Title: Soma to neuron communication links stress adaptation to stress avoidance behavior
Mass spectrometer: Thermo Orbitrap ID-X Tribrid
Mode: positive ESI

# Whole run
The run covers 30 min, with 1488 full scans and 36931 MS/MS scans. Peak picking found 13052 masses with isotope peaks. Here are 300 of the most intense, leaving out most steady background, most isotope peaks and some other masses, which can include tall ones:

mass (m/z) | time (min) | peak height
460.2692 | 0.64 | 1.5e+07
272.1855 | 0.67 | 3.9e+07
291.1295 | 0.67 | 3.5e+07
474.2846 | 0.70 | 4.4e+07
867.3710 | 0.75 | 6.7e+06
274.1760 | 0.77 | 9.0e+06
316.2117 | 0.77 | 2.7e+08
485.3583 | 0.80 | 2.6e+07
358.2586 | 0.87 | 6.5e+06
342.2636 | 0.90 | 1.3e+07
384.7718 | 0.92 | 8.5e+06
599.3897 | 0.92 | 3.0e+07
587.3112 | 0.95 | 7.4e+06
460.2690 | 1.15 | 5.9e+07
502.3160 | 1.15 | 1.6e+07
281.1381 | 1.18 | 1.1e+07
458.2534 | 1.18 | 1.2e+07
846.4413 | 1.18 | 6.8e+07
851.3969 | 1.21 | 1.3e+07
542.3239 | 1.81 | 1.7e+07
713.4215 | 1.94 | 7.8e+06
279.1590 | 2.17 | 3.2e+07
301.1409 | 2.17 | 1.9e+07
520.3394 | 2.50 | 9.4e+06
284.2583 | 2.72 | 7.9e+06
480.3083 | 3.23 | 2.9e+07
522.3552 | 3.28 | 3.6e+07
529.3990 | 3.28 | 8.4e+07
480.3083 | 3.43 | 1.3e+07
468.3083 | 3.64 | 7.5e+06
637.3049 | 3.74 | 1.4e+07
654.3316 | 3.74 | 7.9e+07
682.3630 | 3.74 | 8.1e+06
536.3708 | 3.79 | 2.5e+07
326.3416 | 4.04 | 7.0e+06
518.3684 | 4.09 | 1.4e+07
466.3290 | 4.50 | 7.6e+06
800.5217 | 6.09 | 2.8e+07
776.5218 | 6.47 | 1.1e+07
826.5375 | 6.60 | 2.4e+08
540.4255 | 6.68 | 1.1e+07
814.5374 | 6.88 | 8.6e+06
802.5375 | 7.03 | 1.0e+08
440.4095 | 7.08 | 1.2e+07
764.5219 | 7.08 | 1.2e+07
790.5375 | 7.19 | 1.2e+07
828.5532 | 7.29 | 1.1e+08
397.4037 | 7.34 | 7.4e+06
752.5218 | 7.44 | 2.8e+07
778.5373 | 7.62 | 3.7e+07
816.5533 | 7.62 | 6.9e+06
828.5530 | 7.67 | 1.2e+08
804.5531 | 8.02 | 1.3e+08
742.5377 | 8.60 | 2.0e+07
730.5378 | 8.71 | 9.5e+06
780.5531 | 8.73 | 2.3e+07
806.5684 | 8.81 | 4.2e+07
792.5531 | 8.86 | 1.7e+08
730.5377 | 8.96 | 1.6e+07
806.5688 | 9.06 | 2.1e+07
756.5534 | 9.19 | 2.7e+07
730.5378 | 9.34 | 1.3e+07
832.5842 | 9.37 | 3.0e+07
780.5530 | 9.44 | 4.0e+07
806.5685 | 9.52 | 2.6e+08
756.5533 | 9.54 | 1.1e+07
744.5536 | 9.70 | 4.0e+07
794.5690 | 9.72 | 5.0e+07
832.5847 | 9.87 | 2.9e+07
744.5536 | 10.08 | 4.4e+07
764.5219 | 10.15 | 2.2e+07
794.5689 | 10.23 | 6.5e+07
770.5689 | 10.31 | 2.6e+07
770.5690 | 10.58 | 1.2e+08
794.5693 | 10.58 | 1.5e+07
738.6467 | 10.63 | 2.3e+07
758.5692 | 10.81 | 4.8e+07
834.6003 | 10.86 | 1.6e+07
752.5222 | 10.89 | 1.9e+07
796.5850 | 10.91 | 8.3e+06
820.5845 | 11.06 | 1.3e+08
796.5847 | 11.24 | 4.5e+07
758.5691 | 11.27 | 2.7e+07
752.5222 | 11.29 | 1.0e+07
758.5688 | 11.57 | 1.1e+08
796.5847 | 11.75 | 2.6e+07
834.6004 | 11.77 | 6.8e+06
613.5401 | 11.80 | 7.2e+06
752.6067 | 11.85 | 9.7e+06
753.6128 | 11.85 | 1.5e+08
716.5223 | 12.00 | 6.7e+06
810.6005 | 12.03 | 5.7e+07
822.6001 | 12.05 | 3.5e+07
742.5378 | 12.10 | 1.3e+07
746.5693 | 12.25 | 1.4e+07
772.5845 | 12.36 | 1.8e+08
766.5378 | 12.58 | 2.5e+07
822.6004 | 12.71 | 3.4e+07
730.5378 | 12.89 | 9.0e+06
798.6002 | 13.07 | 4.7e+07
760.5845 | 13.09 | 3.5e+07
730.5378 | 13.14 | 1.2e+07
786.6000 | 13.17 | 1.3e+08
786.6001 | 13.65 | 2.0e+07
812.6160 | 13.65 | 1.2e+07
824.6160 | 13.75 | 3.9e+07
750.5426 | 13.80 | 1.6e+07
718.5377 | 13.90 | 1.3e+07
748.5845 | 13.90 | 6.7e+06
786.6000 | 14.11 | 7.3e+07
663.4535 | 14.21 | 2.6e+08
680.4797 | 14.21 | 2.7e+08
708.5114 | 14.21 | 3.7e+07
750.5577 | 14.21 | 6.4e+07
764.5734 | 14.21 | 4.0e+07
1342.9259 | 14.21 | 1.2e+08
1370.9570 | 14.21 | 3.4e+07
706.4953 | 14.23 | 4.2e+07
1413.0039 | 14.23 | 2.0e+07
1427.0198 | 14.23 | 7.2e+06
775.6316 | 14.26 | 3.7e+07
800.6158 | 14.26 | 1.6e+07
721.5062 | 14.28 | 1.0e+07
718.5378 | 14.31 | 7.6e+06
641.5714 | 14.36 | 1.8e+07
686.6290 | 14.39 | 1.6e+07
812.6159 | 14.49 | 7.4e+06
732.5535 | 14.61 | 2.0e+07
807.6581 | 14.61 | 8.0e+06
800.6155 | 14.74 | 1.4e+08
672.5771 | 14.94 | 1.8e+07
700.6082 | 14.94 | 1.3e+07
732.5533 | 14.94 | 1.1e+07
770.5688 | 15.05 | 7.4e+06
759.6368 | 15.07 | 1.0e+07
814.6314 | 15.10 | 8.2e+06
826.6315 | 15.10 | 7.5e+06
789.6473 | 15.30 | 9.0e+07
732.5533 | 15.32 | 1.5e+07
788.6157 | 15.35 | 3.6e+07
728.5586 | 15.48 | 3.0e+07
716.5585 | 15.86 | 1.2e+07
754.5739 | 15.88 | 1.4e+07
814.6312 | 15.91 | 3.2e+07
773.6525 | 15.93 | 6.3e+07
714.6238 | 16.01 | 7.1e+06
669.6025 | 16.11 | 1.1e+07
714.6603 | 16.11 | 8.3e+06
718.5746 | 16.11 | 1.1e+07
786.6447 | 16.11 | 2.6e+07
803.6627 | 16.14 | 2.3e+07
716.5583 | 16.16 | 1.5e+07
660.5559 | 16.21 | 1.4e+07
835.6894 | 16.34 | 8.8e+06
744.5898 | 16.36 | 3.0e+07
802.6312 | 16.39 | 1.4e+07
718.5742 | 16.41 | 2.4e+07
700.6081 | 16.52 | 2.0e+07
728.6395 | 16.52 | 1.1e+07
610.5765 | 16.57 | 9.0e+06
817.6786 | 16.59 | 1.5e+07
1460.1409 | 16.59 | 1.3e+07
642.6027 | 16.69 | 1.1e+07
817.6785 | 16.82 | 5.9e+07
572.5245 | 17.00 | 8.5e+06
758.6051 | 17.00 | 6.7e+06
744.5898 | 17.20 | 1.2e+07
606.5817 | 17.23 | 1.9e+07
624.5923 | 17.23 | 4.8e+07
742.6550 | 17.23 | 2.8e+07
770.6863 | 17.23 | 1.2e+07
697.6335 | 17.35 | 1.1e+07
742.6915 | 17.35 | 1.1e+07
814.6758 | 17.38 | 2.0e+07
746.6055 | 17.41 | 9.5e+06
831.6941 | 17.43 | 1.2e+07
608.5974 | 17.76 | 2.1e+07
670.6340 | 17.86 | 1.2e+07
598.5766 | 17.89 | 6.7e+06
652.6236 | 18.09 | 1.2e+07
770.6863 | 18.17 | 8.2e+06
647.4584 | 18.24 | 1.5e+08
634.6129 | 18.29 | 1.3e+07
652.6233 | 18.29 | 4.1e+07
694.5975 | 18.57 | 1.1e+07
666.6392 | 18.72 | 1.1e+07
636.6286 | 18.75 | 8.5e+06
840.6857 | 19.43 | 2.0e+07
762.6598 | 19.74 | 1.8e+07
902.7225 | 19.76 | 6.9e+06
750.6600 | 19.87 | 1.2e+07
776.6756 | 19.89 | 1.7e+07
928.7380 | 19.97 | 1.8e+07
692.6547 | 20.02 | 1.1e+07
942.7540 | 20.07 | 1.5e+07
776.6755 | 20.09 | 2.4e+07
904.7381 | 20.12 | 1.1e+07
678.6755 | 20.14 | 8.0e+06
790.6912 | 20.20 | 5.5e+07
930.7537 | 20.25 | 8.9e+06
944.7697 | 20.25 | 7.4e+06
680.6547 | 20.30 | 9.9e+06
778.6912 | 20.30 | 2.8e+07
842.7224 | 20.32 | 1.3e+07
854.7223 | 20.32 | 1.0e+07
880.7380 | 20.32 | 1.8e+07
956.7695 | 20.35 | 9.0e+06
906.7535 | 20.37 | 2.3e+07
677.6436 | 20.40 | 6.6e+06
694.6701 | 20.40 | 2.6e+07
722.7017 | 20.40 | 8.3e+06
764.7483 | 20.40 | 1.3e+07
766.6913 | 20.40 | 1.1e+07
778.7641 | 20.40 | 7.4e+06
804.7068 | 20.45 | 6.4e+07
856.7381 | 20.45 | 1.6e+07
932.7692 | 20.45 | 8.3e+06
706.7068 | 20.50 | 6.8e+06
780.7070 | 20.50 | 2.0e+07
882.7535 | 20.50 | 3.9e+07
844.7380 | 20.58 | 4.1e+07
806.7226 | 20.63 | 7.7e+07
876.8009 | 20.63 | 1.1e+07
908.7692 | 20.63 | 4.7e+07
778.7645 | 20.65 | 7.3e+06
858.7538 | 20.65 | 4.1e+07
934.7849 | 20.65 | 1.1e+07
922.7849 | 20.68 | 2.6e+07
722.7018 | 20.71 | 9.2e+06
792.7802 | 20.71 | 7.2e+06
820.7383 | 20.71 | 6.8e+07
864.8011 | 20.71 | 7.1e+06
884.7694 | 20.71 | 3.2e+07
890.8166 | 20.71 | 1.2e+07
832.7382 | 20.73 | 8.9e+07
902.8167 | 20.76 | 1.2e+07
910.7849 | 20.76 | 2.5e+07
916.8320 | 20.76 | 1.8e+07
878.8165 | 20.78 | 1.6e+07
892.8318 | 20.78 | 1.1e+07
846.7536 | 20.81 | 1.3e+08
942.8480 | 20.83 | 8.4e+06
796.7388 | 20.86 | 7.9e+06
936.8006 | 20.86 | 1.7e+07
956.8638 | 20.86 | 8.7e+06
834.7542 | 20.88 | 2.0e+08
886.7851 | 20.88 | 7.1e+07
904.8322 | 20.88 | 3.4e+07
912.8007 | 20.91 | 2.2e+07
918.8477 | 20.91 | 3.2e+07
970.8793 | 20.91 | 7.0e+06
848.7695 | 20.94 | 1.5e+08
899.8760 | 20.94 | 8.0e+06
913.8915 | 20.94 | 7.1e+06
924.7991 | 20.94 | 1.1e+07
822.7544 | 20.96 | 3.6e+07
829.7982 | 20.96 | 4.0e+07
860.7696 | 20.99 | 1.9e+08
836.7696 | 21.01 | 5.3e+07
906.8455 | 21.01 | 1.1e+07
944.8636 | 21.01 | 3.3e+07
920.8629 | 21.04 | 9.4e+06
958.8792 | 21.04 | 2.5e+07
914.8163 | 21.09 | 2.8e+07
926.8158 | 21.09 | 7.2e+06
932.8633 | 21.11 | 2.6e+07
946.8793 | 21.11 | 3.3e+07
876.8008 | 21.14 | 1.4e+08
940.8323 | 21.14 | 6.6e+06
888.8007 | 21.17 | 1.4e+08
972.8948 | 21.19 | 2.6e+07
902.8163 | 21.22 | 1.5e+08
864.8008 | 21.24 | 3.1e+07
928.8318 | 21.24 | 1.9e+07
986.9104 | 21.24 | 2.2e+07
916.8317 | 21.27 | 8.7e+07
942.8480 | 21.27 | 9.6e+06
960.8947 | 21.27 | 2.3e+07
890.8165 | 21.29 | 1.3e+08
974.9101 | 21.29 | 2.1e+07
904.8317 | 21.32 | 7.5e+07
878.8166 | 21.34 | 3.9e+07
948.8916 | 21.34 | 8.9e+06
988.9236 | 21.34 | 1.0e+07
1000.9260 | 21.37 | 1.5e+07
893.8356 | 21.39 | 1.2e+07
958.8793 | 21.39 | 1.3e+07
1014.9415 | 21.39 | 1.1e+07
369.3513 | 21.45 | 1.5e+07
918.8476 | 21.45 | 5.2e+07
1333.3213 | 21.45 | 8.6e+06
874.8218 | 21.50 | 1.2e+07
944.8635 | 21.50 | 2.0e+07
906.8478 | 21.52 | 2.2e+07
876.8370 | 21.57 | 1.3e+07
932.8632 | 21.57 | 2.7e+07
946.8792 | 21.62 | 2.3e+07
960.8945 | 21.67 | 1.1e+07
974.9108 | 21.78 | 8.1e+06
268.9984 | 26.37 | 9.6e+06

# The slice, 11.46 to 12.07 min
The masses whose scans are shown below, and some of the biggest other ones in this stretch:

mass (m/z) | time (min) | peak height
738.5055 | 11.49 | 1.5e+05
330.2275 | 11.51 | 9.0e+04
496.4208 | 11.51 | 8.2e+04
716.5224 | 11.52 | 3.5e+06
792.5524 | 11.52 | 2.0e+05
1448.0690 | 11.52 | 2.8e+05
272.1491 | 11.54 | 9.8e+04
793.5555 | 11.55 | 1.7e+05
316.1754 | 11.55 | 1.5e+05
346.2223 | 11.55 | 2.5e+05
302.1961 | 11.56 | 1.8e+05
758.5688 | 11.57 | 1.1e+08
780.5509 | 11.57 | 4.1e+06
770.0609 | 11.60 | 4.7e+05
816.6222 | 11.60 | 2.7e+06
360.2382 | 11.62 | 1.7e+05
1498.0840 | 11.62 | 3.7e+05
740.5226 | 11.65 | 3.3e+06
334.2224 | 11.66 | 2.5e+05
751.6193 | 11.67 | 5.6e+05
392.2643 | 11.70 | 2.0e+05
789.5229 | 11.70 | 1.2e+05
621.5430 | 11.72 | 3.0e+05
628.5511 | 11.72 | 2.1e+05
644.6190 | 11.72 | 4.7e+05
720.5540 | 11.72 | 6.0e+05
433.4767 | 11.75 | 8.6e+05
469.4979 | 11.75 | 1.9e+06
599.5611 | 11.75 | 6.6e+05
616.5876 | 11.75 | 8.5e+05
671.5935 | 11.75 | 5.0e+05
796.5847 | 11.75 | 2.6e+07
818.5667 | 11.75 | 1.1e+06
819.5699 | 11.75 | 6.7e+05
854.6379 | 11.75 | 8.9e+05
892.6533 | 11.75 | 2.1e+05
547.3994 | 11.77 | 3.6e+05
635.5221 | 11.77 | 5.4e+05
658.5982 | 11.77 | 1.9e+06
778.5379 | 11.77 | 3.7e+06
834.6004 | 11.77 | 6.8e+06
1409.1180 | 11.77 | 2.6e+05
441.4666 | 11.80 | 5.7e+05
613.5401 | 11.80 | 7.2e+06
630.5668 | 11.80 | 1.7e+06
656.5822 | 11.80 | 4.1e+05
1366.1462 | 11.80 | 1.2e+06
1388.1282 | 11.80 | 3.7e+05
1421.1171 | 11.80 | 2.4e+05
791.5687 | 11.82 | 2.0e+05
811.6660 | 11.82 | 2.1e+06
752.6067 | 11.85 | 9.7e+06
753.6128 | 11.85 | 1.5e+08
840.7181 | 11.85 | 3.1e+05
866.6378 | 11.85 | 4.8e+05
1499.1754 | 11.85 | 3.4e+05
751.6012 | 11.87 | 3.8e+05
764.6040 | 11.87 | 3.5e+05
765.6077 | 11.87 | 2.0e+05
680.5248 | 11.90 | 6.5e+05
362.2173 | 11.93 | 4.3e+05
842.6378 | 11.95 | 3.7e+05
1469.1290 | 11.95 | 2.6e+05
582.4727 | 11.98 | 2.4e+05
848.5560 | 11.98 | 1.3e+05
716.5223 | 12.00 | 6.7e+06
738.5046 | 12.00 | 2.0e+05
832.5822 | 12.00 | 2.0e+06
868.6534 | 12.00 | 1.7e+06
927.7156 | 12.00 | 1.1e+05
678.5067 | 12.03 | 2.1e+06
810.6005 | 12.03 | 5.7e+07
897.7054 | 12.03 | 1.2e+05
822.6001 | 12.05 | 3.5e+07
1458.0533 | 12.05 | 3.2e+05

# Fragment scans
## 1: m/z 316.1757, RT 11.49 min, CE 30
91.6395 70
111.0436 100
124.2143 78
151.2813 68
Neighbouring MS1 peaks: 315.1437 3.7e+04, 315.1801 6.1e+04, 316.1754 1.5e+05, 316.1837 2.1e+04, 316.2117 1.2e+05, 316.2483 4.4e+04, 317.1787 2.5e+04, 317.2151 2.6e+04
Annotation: Best ion formula, uncertain: C15H26NO6+. This ion alone may not settle the call. Some main peaks are unassigned, so the spectrum may be mixed. The spectrum may be mixed.

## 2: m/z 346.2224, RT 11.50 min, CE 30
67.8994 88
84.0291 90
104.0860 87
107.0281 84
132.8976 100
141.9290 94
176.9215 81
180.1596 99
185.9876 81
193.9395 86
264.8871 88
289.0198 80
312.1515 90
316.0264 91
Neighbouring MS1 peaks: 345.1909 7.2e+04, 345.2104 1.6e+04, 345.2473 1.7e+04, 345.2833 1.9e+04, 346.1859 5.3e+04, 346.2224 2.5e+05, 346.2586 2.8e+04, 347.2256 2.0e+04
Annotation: Best ion formula, uncertain: C17H32NO6+. A better scan would help confirm this. Some main peaks are unassigned, so the spectrum may be mixed.

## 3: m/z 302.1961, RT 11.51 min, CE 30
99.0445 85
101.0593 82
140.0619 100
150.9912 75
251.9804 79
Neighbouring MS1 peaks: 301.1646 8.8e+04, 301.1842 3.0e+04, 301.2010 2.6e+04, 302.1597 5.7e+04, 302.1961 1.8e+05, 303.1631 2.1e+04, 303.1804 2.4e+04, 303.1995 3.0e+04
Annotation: Best ion formula, uncertain: C15H28NO5+.
Peaks: 99.0445 C5H7O2+; 101.0593 C5H9O2+; 140.0619 C11H8+•

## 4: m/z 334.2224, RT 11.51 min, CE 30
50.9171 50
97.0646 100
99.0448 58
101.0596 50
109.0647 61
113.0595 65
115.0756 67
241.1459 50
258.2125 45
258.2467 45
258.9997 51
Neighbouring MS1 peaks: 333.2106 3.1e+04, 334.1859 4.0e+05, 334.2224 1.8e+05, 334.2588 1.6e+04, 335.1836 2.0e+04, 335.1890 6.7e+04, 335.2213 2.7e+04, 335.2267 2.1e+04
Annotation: Ion formula C16H32NO6+; adduct and structure open. A better scan would help confirm this. The spectrum may be mixed.
Peaks: 97.0646 C6H9O+; 99.0448 C5H7O2+; 101.0596 C5H9O2+; 109.0647 C7H9O+; 113.0595 C6H9O2+; 115.0756 C6H11O2+

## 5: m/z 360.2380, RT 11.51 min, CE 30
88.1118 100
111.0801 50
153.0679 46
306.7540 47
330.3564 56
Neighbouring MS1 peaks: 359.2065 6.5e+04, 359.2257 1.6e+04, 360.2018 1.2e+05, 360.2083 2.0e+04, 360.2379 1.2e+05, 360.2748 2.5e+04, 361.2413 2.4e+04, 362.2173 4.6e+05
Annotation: Ion formula C18H34NO6+; adduct and structure open. This ion alone may not settle the call.
Peaks: 88.1118 C5H14N+; 111.0801 C7H11O+

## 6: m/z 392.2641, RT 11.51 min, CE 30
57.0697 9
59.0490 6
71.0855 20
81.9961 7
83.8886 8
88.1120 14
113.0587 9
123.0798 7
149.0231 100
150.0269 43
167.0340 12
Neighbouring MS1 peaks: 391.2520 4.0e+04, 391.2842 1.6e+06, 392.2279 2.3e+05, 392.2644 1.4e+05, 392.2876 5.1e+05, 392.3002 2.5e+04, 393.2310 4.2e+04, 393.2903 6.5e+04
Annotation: Low-mass fragments fit 123.0798 C8H11O+, 88.1120 C5H14N+, 71.0855 C5H11+, 59.0490 C3H7O+, 57.0697 C4H9+. The spectrum may be mixed.

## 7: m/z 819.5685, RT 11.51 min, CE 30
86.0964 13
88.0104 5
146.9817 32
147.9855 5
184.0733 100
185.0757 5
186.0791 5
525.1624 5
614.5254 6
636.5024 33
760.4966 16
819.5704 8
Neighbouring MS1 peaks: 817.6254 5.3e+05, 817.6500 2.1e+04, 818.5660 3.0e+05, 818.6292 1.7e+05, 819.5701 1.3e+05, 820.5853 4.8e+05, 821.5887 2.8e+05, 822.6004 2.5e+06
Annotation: Best ion formula, uncertain: C45H82NNaO8P+. What was isolated is the M+1 isotope of that ion.

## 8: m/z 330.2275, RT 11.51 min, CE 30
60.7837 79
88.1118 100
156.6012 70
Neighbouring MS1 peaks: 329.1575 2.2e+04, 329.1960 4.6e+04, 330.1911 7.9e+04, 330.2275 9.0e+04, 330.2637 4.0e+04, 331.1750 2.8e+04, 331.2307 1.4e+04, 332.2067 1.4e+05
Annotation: Best ion formula, uncertain: C17H32NO5+. A better scan would help confirm this. Some main peaks are unassigned, so the spectrum may be mixed. The spectrum may be mixed.

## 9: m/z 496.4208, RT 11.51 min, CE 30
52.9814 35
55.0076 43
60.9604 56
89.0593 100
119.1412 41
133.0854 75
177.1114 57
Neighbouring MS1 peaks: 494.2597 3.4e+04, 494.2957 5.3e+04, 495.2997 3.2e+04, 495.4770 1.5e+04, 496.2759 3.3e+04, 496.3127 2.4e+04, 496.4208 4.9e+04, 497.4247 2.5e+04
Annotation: Best ion formula, uncertain: C26H58NO7+. A better scan would help confirm this. The spectrum may be mixed.
Ranked candidates for C26H54O7 [M+NH4]+: 3,6,9,12,15,18-Hexaoxadotriacontan-1-ol, CCCCCCCCCCCCCCOCCOCCOCCOCCOCCOCCO (22%); something else (78%)

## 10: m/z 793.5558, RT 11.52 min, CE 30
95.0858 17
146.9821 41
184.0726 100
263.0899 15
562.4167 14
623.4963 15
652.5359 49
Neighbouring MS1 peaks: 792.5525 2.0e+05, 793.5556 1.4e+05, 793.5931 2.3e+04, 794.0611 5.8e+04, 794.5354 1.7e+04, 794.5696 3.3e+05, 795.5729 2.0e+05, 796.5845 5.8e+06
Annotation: Ion formula C45H79NO8P+; adduct and structure open. What was isolated is the M+1 isotope of that ion.

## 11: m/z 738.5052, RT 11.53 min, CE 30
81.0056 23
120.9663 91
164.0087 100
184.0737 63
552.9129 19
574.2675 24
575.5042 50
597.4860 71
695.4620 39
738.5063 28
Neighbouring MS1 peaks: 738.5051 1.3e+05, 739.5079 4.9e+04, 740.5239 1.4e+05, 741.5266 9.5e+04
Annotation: Ion formula C39H74NNaO8P+; adduct and structure open. Class: Glycerophospholipids.
Peaks: 164.0087 C2H8NNaO4P+; 695.4620 C37H69NaO8P+ (C2H5N lost); 738.5063 C39H74NNaO8P+ precursor

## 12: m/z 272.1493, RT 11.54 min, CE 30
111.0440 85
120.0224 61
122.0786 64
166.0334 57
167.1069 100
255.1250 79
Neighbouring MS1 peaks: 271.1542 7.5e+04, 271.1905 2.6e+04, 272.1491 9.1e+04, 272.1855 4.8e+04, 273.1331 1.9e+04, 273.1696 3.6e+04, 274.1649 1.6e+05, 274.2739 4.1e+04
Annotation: Ion formula C13H22NO5+; adduct and structure open. A better scan would help confirm this.

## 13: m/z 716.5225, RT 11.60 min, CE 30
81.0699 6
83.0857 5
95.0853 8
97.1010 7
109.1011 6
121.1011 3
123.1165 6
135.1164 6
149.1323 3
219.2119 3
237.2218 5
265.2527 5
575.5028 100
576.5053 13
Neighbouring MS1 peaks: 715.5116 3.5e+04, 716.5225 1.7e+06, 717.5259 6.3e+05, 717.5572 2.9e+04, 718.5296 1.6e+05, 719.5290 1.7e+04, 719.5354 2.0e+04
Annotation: Lipid: PE 34:2 (C39H74NO8P, [M+H]+). Sum composition; the individual chains are not resolved.
Peaks: 81.0699 C6H9+; 83.0857 C6H11+; 95.0853 C7H11+; 97.1010 C7H13+; 109.1011 C8H13+; 123.1165 C9H15+; 135.1164 C10H15+; 265.2527 C18H33O+; 575.5028 C37H67O4+

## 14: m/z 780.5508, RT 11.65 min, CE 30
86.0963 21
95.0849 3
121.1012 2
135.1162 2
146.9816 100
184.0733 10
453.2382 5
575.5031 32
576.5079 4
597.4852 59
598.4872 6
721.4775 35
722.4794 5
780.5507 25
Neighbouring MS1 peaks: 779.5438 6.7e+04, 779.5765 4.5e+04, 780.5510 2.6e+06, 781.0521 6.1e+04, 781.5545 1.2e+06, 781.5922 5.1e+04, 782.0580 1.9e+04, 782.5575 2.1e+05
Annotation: Ion formula C42H80NNaO8P+; adduct and structure open. Class: Glycerophospholipids.
Peaks: 86.0963 C5H12N+; 146.9816 C2H5NaO4P+; 575.5031 C37H67O4+; 721.4775 C39H71NaO8P+ (C3H9N lost); 780.5507 C42H80NNaO8P+ precursor

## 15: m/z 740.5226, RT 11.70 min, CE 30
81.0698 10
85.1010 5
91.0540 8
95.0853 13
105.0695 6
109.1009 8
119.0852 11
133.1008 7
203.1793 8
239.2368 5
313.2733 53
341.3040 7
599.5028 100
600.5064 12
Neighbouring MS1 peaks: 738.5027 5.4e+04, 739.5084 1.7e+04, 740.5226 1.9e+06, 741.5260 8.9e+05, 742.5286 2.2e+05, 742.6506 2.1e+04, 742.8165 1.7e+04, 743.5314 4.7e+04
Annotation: Lipid: PE 36:4 (C41H74NO8P, [M+H]+). Only the total of carbons and double bonds is known.
Peaks: 81.0698 C6H9+; 85.1010 C6H13+; 91.0540 C7H7+; 95.0853 C7H11+; 105.0695 C8H9+; 109.1009 C8H13+; 119.0852 C9H11+; 133.1008 C10H13+; 203.1793 C15H23+; 239.2368 C16H31O+; 313.2733 C19H37O3+; 341.3040 C21H41O3+; 599.5028 C39H67O4+

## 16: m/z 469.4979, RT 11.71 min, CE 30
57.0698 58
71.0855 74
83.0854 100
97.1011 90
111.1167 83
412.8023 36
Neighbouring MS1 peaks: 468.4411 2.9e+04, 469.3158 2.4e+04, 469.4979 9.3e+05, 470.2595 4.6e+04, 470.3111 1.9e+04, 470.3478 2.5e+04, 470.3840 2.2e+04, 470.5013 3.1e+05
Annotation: Ion C31H65O2+, likely [M+H]+ of C31H64O2; structure open. Class: Fatty Acyls.
Ranked candidates for C31H64O2 [M+H]+: hentriacontane-1,16-diol, CCCCCCCCCCCCCCCC(O)CCCCCCCCCCCCCCCO (8%); OCCCCCCCCCCCCCCCCCCCCCCCCCCCCCCCO (in silico) (7%); something else (85%)
Peaks: 57.0698 C4H9+; 71.0855 C5H11+; 83.0854 C6H11+; 97.1011 C7H13+; 111.1167 C8H15+

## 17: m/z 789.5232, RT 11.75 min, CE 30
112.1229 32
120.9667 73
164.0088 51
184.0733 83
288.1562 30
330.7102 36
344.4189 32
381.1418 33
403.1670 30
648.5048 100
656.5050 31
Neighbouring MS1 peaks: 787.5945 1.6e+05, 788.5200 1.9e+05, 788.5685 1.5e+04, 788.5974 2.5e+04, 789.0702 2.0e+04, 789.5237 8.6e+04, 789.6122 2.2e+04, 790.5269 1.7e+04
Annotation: Best ion formula, uncertain: C43H76NNaO8P+. What was isolated is the M+1 isotope of that ion.

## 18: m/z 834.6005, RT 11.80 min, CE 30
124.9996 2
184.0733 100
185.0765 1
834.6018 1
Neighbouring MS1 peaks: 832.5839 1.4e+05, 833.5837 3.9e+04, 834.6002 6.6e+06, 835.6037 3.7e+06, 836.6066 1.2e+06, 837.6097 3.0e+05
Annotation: Lipid PC 40:6 (C48H84NO8P, [M+H]+); chains and positions are not fixed.
Peaks: 184.0733 C5H15NO4P+; 834.6018 C48H85NO8P+ precursor

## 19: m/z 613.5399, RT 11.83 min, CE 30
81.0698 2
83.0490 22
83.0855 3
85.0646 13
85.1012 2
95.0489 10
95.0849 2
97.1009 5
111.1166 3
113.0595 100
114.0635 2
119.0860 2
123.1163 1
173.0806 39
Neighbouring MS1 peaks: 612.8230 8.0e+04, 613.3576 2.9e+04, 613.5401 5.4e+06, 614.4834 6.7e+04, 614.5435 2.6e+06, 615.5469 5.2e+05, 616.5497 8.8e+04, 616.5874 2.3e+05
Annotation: Ion C37H73O6+, likely [M+H]+ of C37H72O6; structure open.
Ranked candidates for C37H72O6 [M+H]+: CC(=O)OC1CC(O)C(OC(C)CCCCCCCCCCCCCCCCCCCCCCCCCC(C)O)OC1C (in silico) (10%); something else (90%)
Peaks: 83.0490 C5H7O+; 85.0646 C5H9O+; 95.0489 C6H7O+; 97.1009 C7H13+; 113.0595 C6H9O2+; 173.0806 C8H13O4+

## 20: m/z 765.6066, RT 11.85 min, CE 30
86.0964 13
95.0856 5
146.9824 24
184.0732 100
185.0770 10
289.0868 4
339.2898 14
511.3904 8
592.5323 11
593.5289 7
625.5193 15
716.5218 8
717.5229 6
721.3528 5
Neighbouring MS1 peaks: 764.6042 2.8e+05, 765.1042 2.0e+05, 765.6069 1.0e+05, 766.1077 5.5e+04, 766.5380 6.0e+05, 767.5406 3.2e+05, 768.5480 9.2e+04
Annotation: Low-mass fragments fit 95.0856 C7H11+, 86.0964 C5H12N+. The spectrum may be mixed.

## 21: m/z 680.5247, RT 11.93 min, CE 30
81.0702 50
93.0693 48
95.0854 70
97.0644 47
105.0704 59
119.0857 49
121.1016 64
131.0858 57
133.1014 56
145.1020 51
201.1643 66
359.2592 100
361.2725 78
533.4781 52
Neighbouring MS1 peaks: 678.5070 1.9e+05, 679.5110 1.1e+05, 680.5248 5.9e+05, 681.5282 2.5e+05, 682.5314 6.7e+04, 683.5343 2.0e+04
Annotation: Ion formula C43H70NO5+; adduct and structure open. Class: Glycerolipids.
Peaks: 81.0702 C6H9+; 93.0693 C7H9+; 95.0854 C7H11+; 97.0644 C6H9O+; 105.0704 C8H9+; 119.0857 C9H11+; 121.1016 C9H13+; 131.0858 C10H11+; 133.1014 C10H13+; 201.1643 C15H21+; 359.2592 C26H33N+•; 361.2725 C23H37O3+; 533.4781 C34H63NO3+•

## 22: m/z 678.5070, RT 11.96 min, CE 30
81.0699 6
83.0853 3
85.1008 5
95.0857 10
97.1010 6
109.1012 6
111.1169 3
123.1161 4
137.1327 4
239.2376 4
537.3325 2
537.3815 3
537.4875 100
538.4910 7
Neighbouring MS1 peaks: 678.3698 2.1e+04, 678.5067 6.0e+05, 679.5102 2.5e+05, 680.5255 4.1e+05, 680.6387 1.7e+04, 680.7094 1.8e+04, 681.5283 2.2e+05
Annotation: Lipid: PE 31:0 (C36H72NO8P, [M+H]+).
Peaks: 81.0699 C6H9+; 85.1008 C6H13+; 95.0857 C7H11+; 97.1010 C7H13+; 109.1012 C8H13+; 123.1161 C9H15+; 537.4875 C34H65O4+

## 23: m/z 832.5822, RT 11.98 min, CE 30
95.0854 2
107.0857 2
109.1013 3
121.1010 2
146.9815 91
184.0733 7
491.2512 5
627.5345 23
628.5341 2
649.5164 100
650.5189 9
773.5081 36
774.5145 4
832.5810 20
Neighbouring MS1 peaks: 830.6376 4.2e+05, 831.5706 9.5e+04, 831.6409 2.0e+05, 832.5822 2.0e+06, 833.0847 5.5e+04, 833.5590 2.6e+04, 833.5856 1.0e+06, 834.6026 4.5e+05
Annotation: Ion C46H84NNaO8P+, likely [M+Na]+ of C46H84NO8P; structure open.
Peaks: 146.9815 C2H5NaO4P+; 491.2512 C25H41NaO6P+; 627.5345 C41H71O4+; 773.5081 C43H75NaO8P+ (C3H9N lost); 832.5810 C46H84NNaO8P+ precursor

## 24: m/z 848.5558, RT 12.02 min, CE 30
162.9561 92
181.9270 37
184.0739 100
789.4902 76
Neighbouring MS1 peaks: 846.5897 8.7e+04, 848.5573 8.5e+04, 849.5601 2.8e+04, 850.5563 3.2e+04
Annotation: Likely the lipid PC 38:4 (C46H84NO8P, [M+K]+). This ion alone may not settle the call.
Peaks: 162.9561 C2H5KO4P+

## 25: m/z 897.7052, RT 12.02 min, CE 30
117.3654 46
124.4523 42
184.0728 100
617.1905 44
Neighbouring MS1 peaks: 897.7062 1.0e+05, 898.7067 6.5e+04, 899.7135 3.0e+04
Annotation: Best ion formula, uncertain: C51H98N2O8P+. A better scan would help confirm this. Some main peaks are unassigned, so the spectrum may be mixed.

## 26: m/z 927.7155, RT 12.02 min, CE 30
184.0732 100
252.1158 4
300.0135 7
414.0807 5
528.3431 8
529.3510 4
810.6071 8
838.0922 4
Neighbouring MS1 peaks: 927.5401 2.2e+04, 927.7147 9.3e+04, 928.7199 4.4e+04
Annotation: Tentatively the lipid PC 44:4;O (C52H96NO9P, [M+NH4]+).
Peaks: 184.0732 C5H15NO4P+; 528.3431 C28H51NO6P+

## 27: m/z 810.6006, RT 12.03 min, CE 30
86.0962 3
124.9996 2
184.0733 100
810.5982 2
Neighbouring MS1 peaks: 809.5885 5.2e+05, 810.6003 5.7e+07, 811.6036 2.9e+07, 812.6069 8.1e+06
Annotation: Appears at about the same time as scan 24, and together they fit one molecule, C46H84NO8P, as [M+K]+ there and [M+H]+ here. That would make the ion C46H85NO8P+.
Peaks: 184.0733 C5H15NO4P+; 810.5982 C46H85NO8P+ precursor

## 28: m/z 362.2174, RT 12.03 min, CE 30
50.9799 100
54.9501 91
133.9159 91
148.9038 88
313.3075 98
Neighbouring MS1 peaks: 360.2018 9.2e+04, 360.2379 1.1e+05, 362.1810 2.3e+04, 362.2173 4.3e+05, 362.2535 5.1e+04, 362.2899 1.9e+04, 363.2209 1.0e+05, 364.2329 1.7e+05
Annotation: Ion formula C17H32NO7+; adduct and structure open. A better scan would help confirm this. Some main peaks are unassigned, so the spectrum may be mixed.

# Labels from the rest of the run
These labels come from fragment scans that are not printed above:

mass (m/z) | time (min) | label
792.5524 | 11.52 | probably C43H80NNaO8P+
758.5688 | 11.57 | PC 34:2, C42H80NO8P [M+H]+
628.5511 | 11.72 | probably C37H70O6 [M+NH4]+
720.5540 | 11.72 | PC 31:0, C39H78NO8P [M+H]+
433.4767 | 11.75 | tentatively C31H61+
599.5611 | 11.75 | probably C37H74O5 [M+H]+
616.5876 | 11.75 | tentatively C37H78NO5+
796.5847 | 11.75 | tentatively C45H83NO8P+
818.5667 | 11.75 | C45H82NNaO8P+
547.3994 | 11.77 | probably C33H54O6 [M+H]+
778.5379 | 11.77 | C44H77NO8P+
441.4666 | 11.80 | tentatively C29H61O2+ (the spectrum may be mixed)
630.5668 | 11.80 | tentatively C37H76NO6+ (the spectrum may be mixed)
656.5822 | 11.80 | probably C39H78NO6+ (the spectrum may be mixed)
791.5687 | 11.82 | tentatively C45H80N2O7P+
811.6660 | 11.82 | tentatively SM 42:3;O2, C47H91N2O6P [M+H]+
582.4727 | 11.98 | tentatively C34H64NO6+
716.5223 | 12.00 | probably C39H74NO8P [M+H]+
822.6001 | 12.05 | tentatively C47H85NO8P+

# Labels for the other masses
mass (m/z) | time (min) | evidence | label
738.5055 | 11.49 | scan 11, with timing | probably [M+Na]+ of the molecule that gives 716.5224 (PE 34:2)
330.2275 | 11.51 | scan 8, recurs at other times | tentatively C17H32NO5+ (the spectrum may be mixed) (perhaps background, or a peak's tail)
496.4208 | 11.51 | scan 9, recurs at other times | tentatively C26H58NO7+ (the spectrum may be mixed) (perhaps background, or a peak's tail)
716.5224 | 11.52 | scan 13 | PE 34:2, C39H74NO8P [M+H]+
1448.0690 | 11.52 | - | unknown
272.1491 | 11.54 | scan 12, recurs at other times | probably C13H22NO5+ (perhaps background, or a peak's tail)
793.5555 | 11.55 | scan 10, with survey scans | probably an isotope peak of 792.5524
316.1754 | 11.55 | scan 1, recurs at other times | tentatively C15H26NO6+ (the spectrum may be mixed) (perhaps background, or a peak's tail)
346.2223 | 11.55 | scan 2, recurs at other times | tentatively C17H32NO6+ (the spectrum may be mixed) (perhaps background, or a peak's tail)
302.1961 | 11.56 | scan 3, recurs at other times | tentatively C15H28NO5+ (perhaps background, or a peak's tail)
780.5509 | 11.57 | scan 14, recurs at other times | C42H80NNaO8P+ (perhaps background, or a peak's tail)
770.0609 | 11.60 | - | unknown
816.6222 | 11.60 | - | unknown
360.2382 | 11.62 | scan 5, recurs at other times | probably C18H34NO6+ (perhaps background, or a peak's tail)
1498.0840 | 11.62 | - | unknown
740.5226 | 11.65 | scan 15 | PE 36:4, C41H74NO8P [M+H]+
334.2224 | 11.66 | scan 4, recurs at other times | probably C16H32NO6+ (the spectrum may be mixed) (perhaps background, or a peak's tail)
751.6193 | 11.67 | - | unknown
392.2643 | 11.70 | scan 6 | unknown
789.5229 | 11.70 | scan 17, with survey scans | probably an isotope peak of 788.5198
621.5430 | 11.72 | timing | probably [M+Na]+ of the molecule that gives 599.5611 (C37H74O5)
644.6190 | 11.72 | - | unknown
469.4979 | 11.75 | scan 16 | probably C31H64O2 [M+H]+
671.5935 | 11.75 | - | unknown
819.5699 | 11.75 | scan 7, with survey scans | probably an isotope peak of 818.5667
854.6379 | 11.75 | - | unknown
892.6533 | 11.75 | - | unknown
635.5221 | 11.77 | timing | probably [M+Na]+ of the molecule that gives 613.5401 (C37H72O6)
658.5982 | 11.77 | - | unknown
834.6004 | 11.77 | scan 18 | PC 40:6, C48H84NO8P [M+H]+
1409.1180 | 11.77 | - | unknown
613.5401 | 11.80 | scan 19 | probably C37H72O6 [M+H]+
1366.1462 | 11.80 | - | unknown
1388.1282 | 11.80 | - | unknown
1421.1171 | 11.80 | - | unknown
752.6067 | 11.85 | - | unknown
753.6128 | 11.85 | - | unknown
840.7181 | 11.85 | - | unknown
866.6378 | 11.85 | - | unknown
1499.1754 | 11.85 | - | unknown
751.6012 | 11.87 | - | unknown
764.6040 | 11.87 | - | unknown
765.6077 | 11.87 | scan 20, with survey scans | probably an isotope peak of 764.6040
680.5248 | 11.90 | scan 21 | C43H70NO5+
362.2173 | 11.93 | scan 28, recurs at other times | probably C17H32NO7+ (the spectrum may be mixed) (perhaps background, or a peak's tail)
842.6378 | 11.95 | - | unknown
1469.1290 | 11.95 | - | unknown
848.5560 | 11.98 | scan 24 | likely PC 38:4, C46H84NO8P [M+K]+
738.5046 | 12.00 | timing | probably [M+Na]+ of the molecule that gives 716.5223 (C39H74NO8P)
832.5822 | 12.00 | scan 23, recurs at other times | probably C46H84NO8P [M+Na]+ (perhaps background, or a peak's tail)
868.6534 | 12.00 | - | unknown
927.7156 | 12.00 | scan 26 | tentatively PC 44:4;O, C52H96NO9P [M+NH4]+
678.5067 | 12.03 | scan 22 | PE 31:0, C36H72NO8P [M+H]+
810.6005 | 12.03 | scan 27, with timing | probably [M+H]+ of the molecule that gives 848.5560 (likely PC 38:4)
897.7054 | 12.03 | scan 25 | tentatively C51H98N2O8P+ (the spectrum may be mixed)
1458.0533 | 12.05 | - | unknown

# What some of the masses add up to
- At 11.52 min, 2 masses probably come from one molecule, PE 34:2 (C39H74NO8P): 716.5224 [M+H]+ and 738.5055 [M+Na]+.
- At 11.75 min, 2 masses probably come from one molecule, C37H74O5: 599.5611 [M+H]+ and 621.5430 [M+Na]+.
- At 11.80 min, 2 masses probably come from one molecule, C37H72O6: 613.5401 [M+H]+ and 635.5221 [M+Na]+.
- At 11.98 min, 2 masses probably come from one molecule, likely PC 38:4 (C46H84NO8P): 848.5560 [M+K]+ and 810.6005 [M+H]+.
- At 12.00 min, 2 masses probably come from one molecule, C39H74NO8P: 716.5223 [M+H]+ and 738.5046 [M+Na]+.